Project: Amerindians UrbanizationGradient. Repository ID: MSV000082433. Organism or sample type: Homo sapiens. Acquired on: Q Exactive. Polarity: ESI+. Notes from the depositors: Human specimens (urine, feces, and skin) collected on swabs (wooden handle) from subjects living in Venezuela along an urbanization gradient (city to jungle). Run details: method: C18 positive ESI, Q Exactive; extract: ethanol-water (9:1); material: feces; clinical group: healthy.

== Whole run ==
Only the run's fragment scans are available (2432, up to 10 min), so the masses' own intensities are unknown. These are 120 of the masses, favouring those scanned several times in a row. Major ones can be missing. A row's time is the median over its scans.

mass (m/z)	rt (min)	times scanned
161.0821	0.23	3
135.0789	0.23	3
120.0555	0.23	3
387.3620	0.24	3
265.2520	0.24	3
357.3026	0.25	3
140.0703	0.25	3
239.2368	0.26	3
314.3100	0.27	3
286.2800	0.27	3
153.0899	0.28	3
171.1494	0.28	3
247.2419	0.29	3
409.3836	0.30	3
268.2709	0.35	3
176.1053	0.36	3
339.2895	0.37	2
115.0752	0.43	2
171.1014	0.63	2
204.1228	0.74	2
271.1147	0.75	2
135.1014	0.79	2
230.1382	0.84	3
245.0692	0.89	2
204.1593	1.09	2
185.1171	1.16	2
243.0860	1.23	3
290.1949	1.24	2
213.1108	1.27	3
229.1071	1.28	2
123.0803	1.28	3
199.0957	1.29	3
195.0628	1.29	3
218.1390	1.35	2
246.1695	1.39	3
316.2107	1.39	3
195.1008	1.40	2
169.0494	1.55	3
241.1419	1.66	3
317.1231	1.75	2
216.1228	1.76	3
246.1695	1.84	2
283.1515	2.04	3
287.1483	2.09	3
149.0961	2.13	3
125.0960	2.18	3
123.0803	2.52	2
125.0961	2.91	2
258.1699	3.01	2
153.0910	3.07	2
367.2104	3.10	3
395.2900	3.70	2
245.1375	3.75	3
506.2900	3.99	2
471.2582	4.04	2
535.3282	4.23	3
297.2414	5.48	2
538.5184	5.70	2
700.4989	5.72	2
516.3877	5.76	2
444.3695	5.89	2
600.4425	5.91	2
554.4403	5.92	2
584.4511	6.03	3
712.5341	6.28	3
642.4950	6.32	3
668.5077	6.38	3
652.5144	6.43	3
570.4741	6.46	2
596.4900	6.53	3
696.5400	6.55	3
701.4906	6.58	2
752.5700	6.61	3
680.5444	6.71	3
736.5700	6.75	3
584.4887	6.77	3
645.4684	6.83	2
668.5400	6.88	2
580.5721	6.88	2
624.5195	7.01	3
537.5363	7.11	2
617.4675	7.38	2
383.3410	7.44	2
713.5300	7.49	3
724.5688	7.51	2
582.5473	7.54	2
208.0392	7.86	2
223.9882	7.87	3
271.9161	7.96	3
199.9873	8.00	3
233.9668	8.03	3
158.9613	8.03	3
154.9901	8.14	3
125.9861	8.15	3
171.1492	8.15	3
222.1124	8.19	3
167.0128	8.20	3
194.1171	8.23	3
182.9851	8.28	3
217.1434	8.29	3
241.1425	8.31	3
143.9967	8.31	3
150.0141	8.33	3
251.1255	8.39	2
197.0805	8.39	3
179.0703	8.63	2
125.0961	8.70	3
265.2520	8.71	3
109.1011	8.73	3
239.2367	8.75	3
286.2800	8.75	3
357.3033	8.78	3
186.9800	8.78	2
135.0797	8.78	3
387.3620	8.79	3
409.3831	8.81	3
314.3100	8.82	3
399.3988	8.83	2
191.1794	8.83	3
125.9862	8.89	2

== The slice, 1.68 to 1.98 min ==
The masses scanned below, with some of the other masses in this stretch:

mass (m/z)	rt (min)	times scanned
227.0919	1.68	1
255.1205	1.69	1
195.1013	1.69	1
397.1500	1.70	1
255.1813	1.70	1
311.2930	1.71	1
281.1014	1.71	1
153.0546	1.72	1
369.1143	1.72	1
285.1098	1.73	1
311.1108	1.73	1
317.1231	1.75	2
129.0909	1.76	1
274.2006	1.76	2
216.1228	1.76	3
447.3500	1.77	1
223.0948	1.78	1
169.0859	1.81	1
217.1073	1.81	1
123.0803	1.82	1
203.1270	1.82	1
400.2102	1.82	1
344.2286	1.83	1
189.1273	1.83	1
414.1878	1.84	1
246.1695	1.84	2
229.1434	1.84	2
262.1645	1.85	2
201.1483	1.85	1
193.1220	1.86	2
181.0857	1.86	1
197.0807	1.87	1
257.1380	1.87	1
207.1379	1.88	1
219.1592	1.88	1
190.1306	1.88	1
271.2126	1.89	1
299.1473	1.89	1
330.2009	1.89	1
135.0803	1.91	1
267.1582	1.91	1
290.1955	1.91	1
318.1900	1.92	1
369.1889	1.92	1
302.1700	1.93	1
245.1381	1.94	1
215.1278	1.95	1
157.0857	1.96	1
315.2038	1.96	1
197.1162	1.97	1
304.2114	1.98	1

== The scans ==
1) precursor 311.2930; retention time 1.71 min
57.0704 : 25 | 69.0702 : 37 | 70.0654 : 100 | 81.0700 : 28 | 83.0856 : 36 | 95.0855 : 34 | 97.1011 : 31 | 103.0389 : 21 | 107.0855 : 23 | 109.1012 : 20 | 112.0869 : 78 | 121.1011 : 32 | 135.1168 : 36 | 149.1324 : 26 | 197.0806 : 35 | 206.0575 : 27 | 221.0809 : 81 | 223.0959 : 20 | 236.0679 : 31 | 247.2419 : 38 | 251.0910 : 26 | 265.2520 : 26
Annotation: Precursor loses C2H6O to 265.2520. By mass alone: 109.1012 C8H13+, 107.0855 C8H11+, 103.0389 C4H7O3+, 97.1011 C7H13+, 95.0855 C7H11+, 83.0856 C6H11+, 81.0700 C6H9+, 70.0654 C4H8N+, 69.0702 C5H9+, 57.0704 C4H9+. Often a marker: 70.0654 (proline immonium); isomers are possible. No formula scored well. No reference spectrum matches.

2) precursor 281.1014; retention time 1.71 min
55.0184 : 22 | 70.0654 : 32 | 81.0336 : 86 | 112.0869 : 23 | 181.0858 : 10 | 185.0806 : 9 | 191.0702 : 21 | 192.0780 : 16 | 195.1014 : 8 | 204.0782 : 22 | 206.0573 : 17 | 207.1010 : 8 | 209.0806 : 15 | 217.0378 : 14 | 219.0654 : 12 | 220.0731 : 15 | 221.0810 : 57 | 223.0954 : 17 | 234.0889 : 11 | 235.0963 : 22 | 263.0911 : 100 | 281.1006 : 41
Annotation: Precursor loses H2O to 263.0911, CH2O2 to 235.0963, C2H4O2 to 221.0810. By mass alone: 70.0654 C4H8N+, 55.0184 C3H3O+. Often a marker: 70.0654 (proline immonium); isomers are possible. No formula scored well. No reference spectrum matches.

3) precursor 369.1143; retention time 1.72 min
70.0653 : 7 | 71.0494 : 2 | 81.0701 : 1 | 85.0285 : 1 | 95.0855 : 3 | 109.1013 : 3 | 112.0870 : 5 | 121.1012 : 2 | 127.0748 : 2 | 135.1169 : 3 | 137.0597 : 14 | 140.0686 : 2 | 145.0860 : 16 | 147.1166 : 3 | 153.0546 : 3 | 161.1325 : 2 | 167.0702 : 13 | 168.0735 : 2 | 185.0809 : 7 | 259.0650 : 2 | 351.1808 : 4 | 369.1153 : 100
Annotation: By mass alone: 161.1325 C12H17+, 147.1166 C11H15+, 109.1013 C8H13+, 95.0855 C7H11+, 85.0285 C4H5O2+, 81.0701 C6H9+, 71.0494 C4H7O+, 70.0653 C4H8N+. Often a marker: 70.0653 (proline immonium); isomers are possible. Candidate ion formulas, none certain: C12H21N2O11+, score 0.22. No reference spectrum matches.

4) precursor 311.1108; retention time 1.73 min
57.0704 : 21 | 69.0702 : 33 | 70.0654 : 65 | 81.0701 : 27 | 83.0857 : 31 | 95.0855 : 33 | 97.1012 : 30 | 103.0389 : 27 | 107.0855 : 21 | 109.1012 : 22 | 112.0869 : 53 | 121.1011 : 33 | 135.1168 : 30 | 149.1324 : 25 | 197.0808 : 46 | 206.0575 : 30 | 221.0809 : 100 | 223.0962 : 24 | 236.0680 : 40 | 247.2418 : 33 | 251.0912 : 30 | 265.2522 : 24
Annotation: Precursor loses C2H4O2 to 251.0912. By mass alone: 149.1324 C11H17+, 109.1012 C8H13+, 107.0855 C8H11+, 103.0389 C4H7O3+, 97.1012 C7H13+, 95.0855 C7H11+, 83.0857 C6H11+, 81.0701 C6H9+, 70.0654 C4H8N+, 69.0702 C5H9+, 57.0704 C4H9+. Often a marker: 70.0654 (proline immonium); isomers are possible. No formula scored well. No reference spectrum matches.

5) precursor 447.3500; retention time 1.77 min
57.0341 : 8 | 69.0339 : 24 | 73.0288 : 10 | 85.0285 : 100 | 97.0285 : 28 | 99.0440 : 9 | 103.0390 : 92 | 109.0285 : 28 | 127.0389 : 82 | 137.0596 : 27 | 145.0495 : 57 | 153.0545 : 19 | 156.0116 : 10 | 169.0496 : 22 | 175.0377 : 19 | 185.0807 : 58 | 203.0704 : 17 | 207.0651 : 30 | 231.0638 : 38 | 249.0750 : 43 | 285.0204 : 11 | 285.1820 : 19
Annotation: By mass alone: 103.0390 C4H7O3+, 85.0285 C4H5O2+, 73.0288 C3H5O2+, 69.0339 C4H5O+, 57.0341 C3H5O+. Candidate ion formulas, none certain: C25H51O4S+, score 0.20. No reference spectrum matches.

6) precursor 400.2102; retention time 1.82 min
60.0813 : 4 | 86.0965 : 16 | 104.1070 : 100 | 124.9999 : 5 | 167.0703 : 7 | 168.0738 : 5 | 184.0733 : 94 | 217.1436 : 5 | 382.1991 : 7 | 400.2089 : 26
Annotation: A weak lead: LPC 8:0;O, C16H34NO8P, [M+H]+.
Peak assignments: m/z 60.0813 C3H10N+ | m/z 86.0965 C5H12N+ | m/z 104.1070 C5H14NO+ | m/z 124.9999 C2H6O4P+ | m/z 167.0703 C9H11O3+ | m/z 184.0733 C5H15NO4P+ | m/z 217.1436 C11H21O4+ | m/z 382.1991 C16H33NO7P+ | m/z 400.2089 C16H35NO8P+ (precursor)

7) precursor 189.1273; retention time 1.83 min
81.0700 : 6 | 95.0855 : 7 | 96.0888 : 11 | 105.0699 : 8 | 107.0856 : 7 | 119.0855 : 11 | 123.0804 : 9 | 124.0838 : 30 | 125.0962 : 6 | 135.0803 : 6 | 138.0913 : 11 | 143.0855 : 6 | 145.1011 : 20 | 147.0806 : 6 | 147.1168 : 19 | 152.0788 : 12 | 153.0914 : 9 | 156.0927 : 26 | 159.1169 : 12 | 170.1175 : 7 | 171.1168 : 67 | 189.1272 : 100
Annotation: Composition C13H17O+; not identified further.
Peak assignments: m/z 81.0700 C6H9+ | m/z 95.0855 C7H11+ | m/z 105.0699 C8H9+ | m/z 107.0856 C8H11+ | m/z 119.0855 C9H11+ | m/z 143.0855 C11H11+ | m/z 145.1011 C11H13+ | m/z 147.0806 C10H11O+ | m/z 147.1168 C11H15+ | m/z 156.0927 C12H12+• | m/z 159.1169 C12H15+ | m/z 171.1168 C13H15+ | m/z 189.1272 C13H17O+ (precursor)

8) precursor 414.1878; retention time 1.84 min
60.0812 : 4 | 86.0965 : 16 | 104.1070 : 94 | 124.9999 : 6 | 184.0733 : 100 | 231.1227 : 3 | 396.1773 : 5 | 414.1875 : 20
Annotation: A weak lead: LPC 8:1;O2, C16H32NO9P, [M+H]+.
Peak assignments: m/z 86.0965 C5H12N+ | m/z 104.1070 C5H14NO+ | m/z 124.9999 C2H6O4P+ | m/z 184.0733 C5H15NO4P+ | m/z 396.1773 C16H31NO8P+ | m/z 414.1875 C16H33NO9P+ (precursor)

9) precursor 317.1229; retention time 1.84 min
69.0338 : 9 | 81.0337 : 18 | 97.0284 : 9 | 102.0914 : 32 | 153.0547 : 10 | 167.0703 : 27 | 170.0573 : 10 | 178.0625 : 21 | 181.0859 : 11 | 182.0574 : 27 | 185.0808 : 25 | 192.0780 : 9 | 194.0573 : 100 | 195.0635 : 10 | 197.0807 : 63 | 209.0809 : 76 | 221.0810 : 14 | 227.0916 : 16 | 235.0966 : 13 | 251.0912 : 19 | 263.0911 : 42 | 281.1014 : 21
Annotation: C14H21O8+; most likely C14H20O8 as [M+H]+. No structure assigned.
Peak assignments: m/z 69.0338 C4H5O+ | m/z 81.0337 C5H5O+ | m/z 97.0284 C5H5O2+ | m/z 153.0547 C8H9O3+ | m/z 167.0703 C9H11O3+ | m/z 170.0573 C8H10O4+• | m/z 178.0625 C10H10O3+• | m/z 181.0859 C10H13O3+ | m/z 182.0574 C9H10O4+• | m/z 185.0808 C9H13O4+ | m/z 194.0573 C10H10O4+• | m/z 197.0807 C10H13O4+ | m/z 209.0809 C11H13O4+ | m/z 221.0810 C12H13O4+ | m/z 227.0916 C11H15O5+ | m/z 235.0966 C13H15O4+ | m/z 251.0912 C13H15O5+ | m/z 263.0911 C14H15O5+ | m/z 281.1014 C14H17O6+

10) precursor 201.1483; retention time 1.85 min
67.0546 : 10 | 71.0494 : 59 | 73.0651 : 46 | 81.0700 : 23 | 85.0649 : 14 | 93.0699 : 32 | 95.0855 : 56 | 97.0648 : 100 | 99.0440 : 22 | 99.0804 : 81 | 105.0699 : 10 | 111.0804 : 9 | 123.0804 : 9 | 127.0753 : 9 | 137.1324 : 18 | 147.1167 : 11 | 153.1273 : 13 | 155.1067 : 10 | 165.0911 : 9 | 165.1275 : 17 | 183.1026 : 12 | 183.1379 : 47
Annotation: C11H21O3+; most likely C11H20O3 as [M+H]+. No structure assigned.
Peak assignments: m/z 67.0546 C5H7+ | m/z 71.0494 C4H7O+ | m/z 73.0651 C4H9O+ | m/z 81.0700 C6H9+ | m/z 85.0649 C5H9O+ | m/z 93.0699 C7H9+ | m/z 95.0855 C7H11+ | m/z 97.0648 C6H9O+ | m/z 99.0440 C5H7O2+ | m/z 99.0804 C6H11O+ | m/z 105.0699 C8H9+ | m/z 111.0804 C7H11O+ | m/z 127.0753 C7H11O2+ | m/z 137.1324 C10H17+ | m/z 147.1167 C11H15+ | m/z 153.1273 C10H17O+ | m/z 155.1067 C9H15O2+ | m/z 165.1275 C11H17O+ | m/z 183.1379 C11H19O2+

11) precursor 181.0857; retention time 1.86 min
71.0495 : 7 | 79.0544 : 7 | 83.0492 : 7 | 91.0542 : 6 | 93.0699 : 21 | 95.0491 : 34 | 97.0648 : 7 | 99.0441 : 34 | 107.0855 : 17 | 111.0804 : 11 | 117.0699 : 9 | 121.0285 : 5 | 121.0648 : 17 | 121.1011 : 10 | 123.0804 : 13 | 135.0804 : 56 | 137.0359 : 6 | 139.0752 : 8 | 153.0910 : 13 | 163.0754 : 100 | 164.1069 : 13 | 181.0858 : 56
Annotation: Composition C10H13O3+; not identified further.
Peak assignments: m/z 71.0495 C4H7O+ | m/z 79.0544 C6H7+ | m/z 83.0492 C5H7O+ | m/z 91.0542 C7H7+ | m/z 93.0699 C7H9+ | m/z 95.0491 C6H7O+ | m/z 97.0648 C6H9O+ | m/z 99.0441 C5H7O2+ | m/z 107.0855 C8H11+ | m/z 111.0804 C7H11O+ | m/z 117.0699 C9H9+ | m/z 121.0285 C7H5O2+ | m/z 121.0648 C8H9O+ | m/z 139.0752 C8H11O2+ | m/z 153.0910 C9H13O2+ | m/z 163.0754 C10H11O2+ | m/z 181.0858 C10H13O3+ (precursor)

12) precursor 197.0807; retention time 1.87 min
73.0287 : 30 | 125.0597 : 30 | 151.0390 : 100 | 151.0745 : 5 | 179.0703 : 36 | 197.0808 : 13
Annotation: Composition C10H13O4+; not identified further. Class: Organooxygen compounds.
Peak assignments: m/z 73.0287 C3H5O2+ | m/z 125.0597 C7H9O2+ | m/z 151.0390 C8H7O3+ | m/z 151.0745 C9H11O2+ | m/z 179.0703 C10H11O3+ | m/z 197.0808 C10H13O4+ (precursor)

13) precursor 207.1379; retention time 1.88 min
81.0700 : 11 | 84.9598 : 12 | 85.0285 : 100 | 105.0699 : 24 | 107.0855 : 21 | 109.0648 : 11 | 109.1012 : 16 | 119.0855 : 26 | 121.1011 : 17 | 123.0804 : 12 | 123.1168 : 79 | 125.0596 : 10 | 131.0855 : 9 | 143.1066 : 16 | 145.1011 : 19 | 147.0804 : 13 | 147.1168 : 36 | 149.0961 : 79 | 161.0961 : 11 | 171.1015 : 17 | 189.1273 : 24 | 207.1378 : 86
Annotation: Composition C13H19O2+; not identified further.
Peak assignments: m/z 81.0700 C6H9+ | m/z 85.0285 C4H5O2+ | m/z 105.0699 C8H9+ | m/z 107.0855 C8H11+ | m/z 109.0648 C7H9O+ | m/z 109.1012 C8H13+ | m/z 119.0855 C9H11+ | m/z 123.1168 C9H15+ | m/z 125.0596 C7H9O2+ | m/z 131.0855 C10H11+ | m/z 143.1066 C8H15O2+ | m/z 145.1011 C11H13+ | m/z 147.0804 C10H11O+ | m/z 147.1168 C11H15+ | m/z 161.0961 C11H13O+ | m/z 189.1273 C13H17O+ | m/z 207.1378 C13H19O2+ (precursor)

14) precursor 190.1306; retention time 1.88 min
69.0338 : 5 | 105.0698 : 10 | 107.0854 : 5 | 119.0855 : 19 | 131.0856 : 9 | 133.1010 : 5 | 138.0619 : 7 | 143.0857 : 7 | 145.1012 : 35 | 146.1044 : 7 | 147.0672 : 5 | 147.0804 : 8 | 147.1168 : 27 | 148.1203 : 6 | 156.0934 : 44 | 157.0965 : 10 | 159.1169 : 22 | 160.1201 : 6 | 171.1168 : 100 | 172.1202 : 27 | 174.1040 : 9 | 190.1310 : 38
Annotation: Composition C13H17O+; not identified further. What was isolated is the M+1 isotope of that ion.

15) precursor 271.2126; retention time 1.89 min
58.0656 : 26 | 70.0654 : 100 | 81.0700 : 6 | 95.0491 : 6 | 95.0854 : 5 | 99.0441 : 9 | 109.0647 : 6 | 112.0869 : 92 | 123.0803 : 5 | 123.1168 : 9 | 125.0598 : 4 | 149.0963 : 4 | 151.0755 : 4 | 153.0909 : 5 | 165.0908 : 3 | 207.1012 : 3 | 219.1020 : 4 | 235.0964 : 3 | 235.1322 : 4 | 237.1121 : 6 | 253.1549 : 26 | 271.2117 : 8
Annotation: By mass alone: 123.1168 C9H15+, 70.0654 C4H8N+, 58.0656 C3H8N+. Often a marker: 70.0654 (proline immonium); isomers are possible. Candidate ion formulas, none certain: C13H27N4O2+, score 0.17. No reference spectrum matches.

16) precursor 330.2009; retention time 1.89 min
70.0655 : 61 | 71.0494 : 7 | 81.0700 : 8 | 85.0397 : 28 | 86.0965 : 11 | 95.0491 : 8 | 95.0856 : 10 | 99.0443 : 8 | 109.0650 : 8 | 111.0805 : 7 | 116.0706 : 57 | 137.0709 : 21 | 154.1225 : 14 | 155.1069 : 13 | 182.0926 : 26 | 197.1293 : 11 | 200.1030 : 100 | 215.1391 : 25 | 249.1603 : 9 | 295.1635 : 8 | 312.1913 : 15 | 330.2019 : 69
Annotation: Composition C15H28N3O5+; not identified further. Class: Carboxylic acids and derivatives.
Peak assignments: m/z 70.0655 C4H8N+ | m/z 71.0494 C4H7O+ | m/z 81.0700 C6H9+ | m/z 85.0397 C3H5N2O+ | m/z 86.0965 C5H12N+ | m/z 95.0491 C6H7O+ | m/z 95.0856 C7H11+ | m/z 99.0443 C5H7O2+ | m/z 109.0650 C7H9O+ | m/z 111.0805 C7H11O+ | m/z 116.0706 C5H10NO2+ | m/z 137.0709 C7H9N2O+ | m/z 154.1225 C9H16NO+ | m/z 155.1069 C9H15O2+ | m/z 182.0926 C8H12N3O2+ | m/z 197.1293 C10H17N2O2+ | m/z 200.1030 C8H14N3O3+ | m/z 215.1391 C10H19N2O3+ | m/z 249.1603 C14H21N2O2+ | m/z 295.1635 C15H23N2O4+ | m/z 312.1913 C15H26N3O4+ | m/z 330.2019 C15H28N3O5+ (precursor)

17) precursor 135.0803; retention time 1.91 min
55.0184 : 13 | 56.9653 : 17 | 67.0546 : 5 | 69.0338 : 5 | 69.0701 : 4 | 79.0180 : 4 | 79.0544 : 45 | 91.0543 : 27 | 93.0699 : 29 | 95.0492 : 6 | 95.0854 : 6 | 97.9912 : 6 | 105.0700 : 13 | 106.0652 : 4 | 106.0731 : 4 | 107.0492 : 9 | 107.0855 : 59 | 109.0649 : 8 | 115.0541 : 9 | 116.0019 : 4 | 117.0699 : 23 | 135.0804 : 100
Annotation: Composition C9H11O+; not identified further.
Peak assignments: m/z 55.0184 C3H3O+ | m/z 67.0546 C5H7+ | m/z 69.0338 C4H5O+ | m/z 69.0701 C5H9+ | m/z 79.0180 C5H3O+ | m/z 79.0544 C6H7+ | m/z 91.0543 C7H7+ | m/z 93.0699 C7H9+ | m/z 95.0492 C6H7O+ | m/z 105.0700 C8H9+ | m/z 107.0492 C7H7O+ | m/z 107.0855 C8H11+ | m/z 109.0649 C7H9O+ | m/z 117.0699 C9H9+

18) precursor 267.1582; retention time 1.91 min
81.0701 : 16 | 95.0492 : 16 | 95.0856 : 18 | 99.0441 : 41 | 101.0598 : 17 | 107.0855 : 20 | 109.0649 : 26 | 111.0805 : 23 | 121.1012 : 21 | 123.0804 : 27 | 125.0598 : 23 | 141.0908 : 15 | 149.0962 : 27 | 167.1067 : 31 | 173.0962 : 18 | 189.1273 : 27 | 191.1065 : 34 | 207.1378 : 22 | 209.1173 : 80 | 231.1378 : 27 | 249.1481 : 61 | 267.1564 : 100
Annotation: Composition C15H23O4+; not identified further.
Peak assignments: m/z 81.0701 C6H9+ | m/z 95.0492 C6H7O+ | m/z 95.0856 C7H11+ | m/z 99.0441 C5H7O2+ | m/z 101.0598 C5H9O2+ | m/z 107.0855 C8H11+ | m/z 109.0649 C7H9O+ | m/z 111.0805 C7H11O+ | m/z 125.0598 C7H9O2+ | m/z 141.0908 C8H13O2+ | m/z 167.1067 C10H15O2+ | m/z 173.0962 C12H13O+ | m/z 189.1273 C13H17O+ | m/z 191.1065 C12H15O2+ | m/z 207.1378 C13H19O2+ | m/z 209.1173 C12H17O3+ | m/z 231.1378 C15H19O2+ | m/z 249.1481 C15H21O3+ | m/z 267.1564 C15H23O4+ (precursor)

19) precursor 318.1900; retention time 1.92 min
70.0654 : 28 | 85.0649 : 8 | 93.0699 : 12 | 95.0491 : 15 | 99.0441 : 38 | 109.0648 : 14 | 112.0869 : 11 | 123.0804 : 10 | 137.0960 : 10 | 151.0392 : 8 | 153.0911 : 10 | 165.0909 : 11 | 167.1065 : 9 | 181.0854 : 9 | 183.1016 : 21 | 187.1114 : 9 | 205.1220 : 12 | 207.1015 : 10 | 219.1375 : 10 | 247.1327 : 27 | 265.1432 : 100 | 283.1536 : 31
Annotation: Composition C15H28NO6+; not identified further.
Peak assignments: m/z 85.0649 C5H9O+ | m/z 93.0699 C7H9+ | m/z 95.0491 C6H7O+ | m/z 99.0441 C5H7O2+ | m/z 109.0648 C7H9O+ | m/z 137.0960 C9H13O+ | m/z 151.0392 C8H7O3+ | m/z 153.0911 C9H13O2+ | m/z 165.0909 C10H13O2+ | m/z 167.1065 C10H15O2+ | m/z 183.1016 C10H15O3+ | m/z 187.1114 C13H15O+ | m/z 205.1220 C13H17O2+ | m/z 207.1015 C12H15O3+ | m/z 219.1375 C14H19O2+ | m/z 247.1327 C15H19O3+ | m/z 265.1432 C15H21O4+ | m/z 283.1536 C15H23O5+

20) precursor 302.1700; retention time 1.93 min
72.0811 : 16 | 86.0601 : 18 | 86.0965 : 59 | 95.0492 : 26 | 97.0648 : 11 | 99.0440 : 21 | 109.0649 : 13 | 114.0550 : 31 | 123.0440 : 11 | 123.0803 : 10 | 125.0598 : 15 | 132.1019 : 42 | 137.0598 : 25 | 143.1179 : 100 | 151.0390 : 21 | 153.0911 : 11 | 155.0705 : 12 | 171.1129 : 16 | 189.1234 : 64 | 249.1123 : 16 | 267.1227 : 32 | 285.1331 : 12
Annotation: C13H24N3O5+; most likely C13H23N3O5 as [M+H]+. No structure assigned.
Peak assignments: m/z 72.0811 C4H10N+ | m/z 86.0601 C4H8NO+ | m/z 86.0965 C5H12N+ | m/z 95.0492 C6H7O+ | m/z 97.0648 C6H9O+ | m/z 99.0440 C5H7O2+ | m/z 109.0649 C7H9O+ | m/z 114.0550 C5H8NO2+ | m/z 123.0440 C7H7O2+ | m/z 125.0598 C7H9O2+ | m/z 132.1019 C6H14NO2+ | m/z 137.0598 C8H9O2+ | m/z 143.1179 C7H15N2O+ | m/z 151.0390 C8H7O3+ | m/z 153.0911 C9H13O2+ | m/z 155.0705 C8H11O3+ | m/z 171.1129 C8H15N2O2+ | m/z 189.1234 C8H17N2O3+

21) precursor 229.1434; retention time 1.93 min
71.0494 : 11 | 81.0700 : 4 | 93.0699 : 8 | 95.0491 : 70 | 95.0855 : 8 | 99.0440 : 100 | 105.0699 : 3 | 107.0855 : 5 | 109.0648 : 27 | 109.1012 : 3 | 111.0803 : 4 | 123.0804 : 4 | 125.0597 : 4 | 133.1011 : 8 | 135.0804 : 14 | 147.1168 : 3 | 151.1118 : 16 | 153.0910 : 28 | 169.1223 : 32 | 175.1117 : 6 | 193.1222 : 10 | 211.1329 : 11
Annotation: C12H21O4+; most likely C12H20O4 as [M+H]+. No structure assigned.
Peak assignments: m/z 71.0494 C4H7O+ | m/z 81.0700 C6H9+ | m/z 93.0699 C7H9+ | m/z 95.0491 C6H7O+ | m/z 95.0855 C7H11+ | m/z 99.0440 C5H7O2+ | m/z 107.0855 C8H11+ | m/z 109.0648 C7H9O+ | m/z 111.0803 C7H11O+ | m/z 151.1118 C10H15O+ | m/z 153.0910 C9H13O2+ | m/z 169.1223 C10H17O2+ | m/z 175.1117 C12H15O+ | m/z 193.1222 C12H17O2+ | m/z 211.1329 C12H19O3+

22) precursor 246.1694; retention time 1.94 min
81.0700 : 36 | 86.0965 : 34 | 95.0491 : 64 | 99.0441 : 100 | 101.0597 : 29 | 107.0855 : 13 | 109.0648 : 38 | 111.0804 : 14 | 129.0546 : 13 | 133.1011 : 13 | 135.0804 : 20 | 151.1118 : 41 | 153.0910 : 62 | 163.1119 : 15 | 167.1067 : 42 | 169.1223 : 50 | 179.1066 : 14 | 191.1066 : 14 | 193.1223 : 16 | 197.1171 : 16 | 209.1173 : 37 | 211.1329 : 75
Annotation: Comes out with scan 21, and the two masses fit one molecule, C12H20O4, as [M+H]+ there and [M+NH4]+ here. The ion is then C12H24NO4+.
Peak assignments: m/z 81.0700 C6H9+ | m/z 95.0491 C6H7O+ | m/z 99.0441 C5H7O2+ | m/z 101.0597 C5H9O2+ | m/z 107.0855 C8H11+ | m/z 109.0648 C7H9O+ | m/z 111.0804 C7H11O+ | m/z 129.0546 C6H9O3+ | m/z 151.1118 C10H15O+ | m/z 153.0910 C9H13O2+ | m/z 163.1119 C11H15O+ | m/z 167.1067 C10H15O2+ | m/z 169.1223 C10H17O2+ | m/z 179.1066 C11H15O2+ | m/z 193.1223 C12H17O2+ | m/z 197.1171 C11H17O3+ | m/z 211.1329 C12H19O3+

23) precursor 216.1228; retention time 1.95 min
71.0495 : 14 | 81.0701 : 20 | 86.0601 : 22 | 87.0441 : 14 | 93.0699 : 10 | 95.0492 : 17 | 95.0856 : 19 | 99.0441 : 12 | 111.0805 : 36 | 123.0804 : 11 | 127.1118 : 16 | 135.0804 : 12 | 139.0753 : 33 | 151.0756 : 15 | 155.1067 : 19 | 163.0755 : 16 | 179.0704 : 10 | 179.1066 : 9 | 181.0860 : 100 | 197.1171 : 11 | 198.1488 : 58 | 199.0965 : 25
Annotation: Composition C10H18NO4+; not identified further.
Peak assignments: m/z 71.0495 C4H7O+ | m/z 81.0701 C6H9+ | m/z 87.0441 C4H7O2+ | m/z 93.0699 C7H9+ | m/z 95.0492 C6H7O+ | m/z 95.0856 C7H11+ | m/z 99.0441 C5H7O2+ | m/z 111.0805 C7H11O+ | m/z 127.1118 C8H15O+ | m/z 139.0753 C8H11O2+ | m/z 151.0756 C9H11O2+ | m/z 155.1067 C9H15O2+ | m/z 163.0755 C10H11O2+ | m/z 181.0860 C10H13O3+ | m/z 199.0965 C10H15O4+

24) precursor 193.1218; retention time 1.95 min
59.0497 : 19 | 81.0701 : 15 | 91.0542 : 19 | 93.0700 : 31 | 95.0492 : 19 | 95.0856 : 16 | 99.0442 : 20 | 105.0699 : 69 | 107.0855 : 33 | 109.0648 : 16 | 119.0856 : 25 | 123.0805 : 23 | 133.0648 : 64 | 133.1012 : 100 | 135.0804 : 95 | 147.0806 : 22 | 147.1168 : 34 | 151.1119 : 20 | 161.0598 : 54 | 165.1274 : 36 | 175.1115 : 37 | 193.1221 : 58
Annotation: Elutes with scan 21, and together they fit one molecule, C12H20O4, as [M+H]+ there and [M+H-2H2O]+ here. That would make the ion C12H17O2+.
Peak assignments: m/z 59.0497 C3H7O+ | m/z 81.0701 C6H9+ | m/z 91.0542 C7H7+ | m/z 93.0700 C7H9+ | m/z 95.0492 C6H7O+ | m/z 95.0856 C7H11+ | m/z 99.0442 C5H7O2+ | m/z 105.0699 C8H9+ | m/z 107.0855 C8H11+ | m/z 109.0648 C7H9O+ | m/z 119.0856 C9H11+ | m/z 133.0648 C9H9O+ | m/z 147.0806 C10H11O+ | m/z 147.1168 C11H15+ | m/z 151.1119 C10H15O+ | m/z 165.1274 C11H17O+ | m/z 175.1115 C12H15O+ | m/z 193.1221 C12H17O2+ (precursor)

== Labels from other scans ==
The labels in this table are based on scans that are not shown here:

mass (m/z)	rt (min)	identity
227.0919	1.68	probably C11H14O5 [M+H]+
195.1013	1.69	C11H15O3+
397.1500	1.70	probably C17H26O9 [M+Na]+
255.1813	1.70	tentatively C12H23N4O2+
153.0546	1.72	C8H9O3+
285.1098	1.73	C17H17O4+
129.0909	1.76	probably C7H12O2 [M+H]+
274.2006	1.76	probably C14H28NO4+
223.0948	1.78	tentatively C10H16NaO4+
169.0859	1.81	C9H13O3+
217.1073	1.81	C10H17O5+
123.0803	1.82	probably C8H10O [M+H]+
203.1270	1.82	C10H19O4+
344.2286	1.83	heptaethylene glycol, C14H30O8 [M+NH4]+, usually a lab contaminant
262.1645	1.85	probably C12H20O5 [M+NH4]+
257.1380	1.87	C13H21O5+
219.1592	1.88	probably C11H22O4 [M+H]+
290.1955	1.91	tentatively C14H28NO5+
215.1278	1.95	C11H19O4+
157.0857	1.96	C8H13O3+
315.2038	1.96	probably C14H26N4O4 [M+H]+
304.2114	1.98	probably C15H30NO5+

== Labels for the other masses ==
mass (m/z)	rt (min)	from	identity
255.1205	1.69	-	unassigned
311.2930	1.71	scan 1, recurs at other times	unassigned (perhaps background, or a peak's tail)
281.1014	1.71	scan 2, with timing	probably [M+H-2H2O]+ of the molecule that gives 317.1231 (C14H20O8)
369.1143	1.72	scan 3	unassigned
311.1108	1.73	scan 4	unassigned
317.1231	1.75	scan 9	probably C14H20O8 [M+H]+
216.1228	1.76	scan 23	C10H18NO4+
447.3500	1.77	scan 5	unassigned
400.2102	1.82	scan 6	tentatively LPC 8:0;O, C16H34NO8P [M+H]+
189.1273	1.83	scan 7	C13H17O+
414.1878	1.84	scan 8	tentatively LPC 8:1;O2, C16H32NO9P [M+H]+
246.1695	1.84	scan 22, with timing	probably [M+NH4]+ of the molecule that gives 229.1434 (C12H20O4)
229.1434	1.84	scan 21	probably C12H20O4 [M+H]+
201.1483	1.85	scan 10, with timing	probably [M+H-H2O]+ of the molecule that gives 219.1592 (C11H22O4)
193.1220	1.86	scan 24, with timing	probably [M+H-2H2O]+ of the molecule that gives 229.1434 (C12H20O4)
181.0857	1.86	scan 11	C10H13O3+
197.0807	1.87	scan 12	C10H13O4+
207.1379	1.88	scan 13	C13H19O2+
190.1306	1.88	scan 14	perhaps an isotope peak of C13H17O+
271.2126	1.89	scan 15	unassigned
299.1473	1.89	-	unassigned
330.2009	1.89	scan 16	C15H28N3O5+
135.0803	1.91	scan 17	C9H11O+
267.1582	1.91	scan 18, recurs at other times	C15H23O4+ (perhaps background, or a peak's tail)
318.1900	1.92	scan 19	C15H28NO6+
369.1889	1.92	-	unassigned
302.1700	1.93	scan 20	probably C13H23N3O5 [M+H]+
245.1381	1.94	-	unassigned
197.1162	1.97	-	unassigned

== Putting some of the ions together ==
- At 1.75 min, 2 masses probably come from one molecule, C14H20O8: 317.1231 [M+H]+ and 281.1014 [M+H-2H2O]+.
- At 1.84 min, 3 masses probably come from one molecule, C12H20O4: 229.1434 [M+H]+, 246.1695 [M+NH4]+ and 193.1220 [M+H-2H2O]+.
- At 1.88 min, 2 masses probably come from one molecule, C11H22O4: 219.1592 [M+H]+ and 201.1483 [M+H-H2O]+.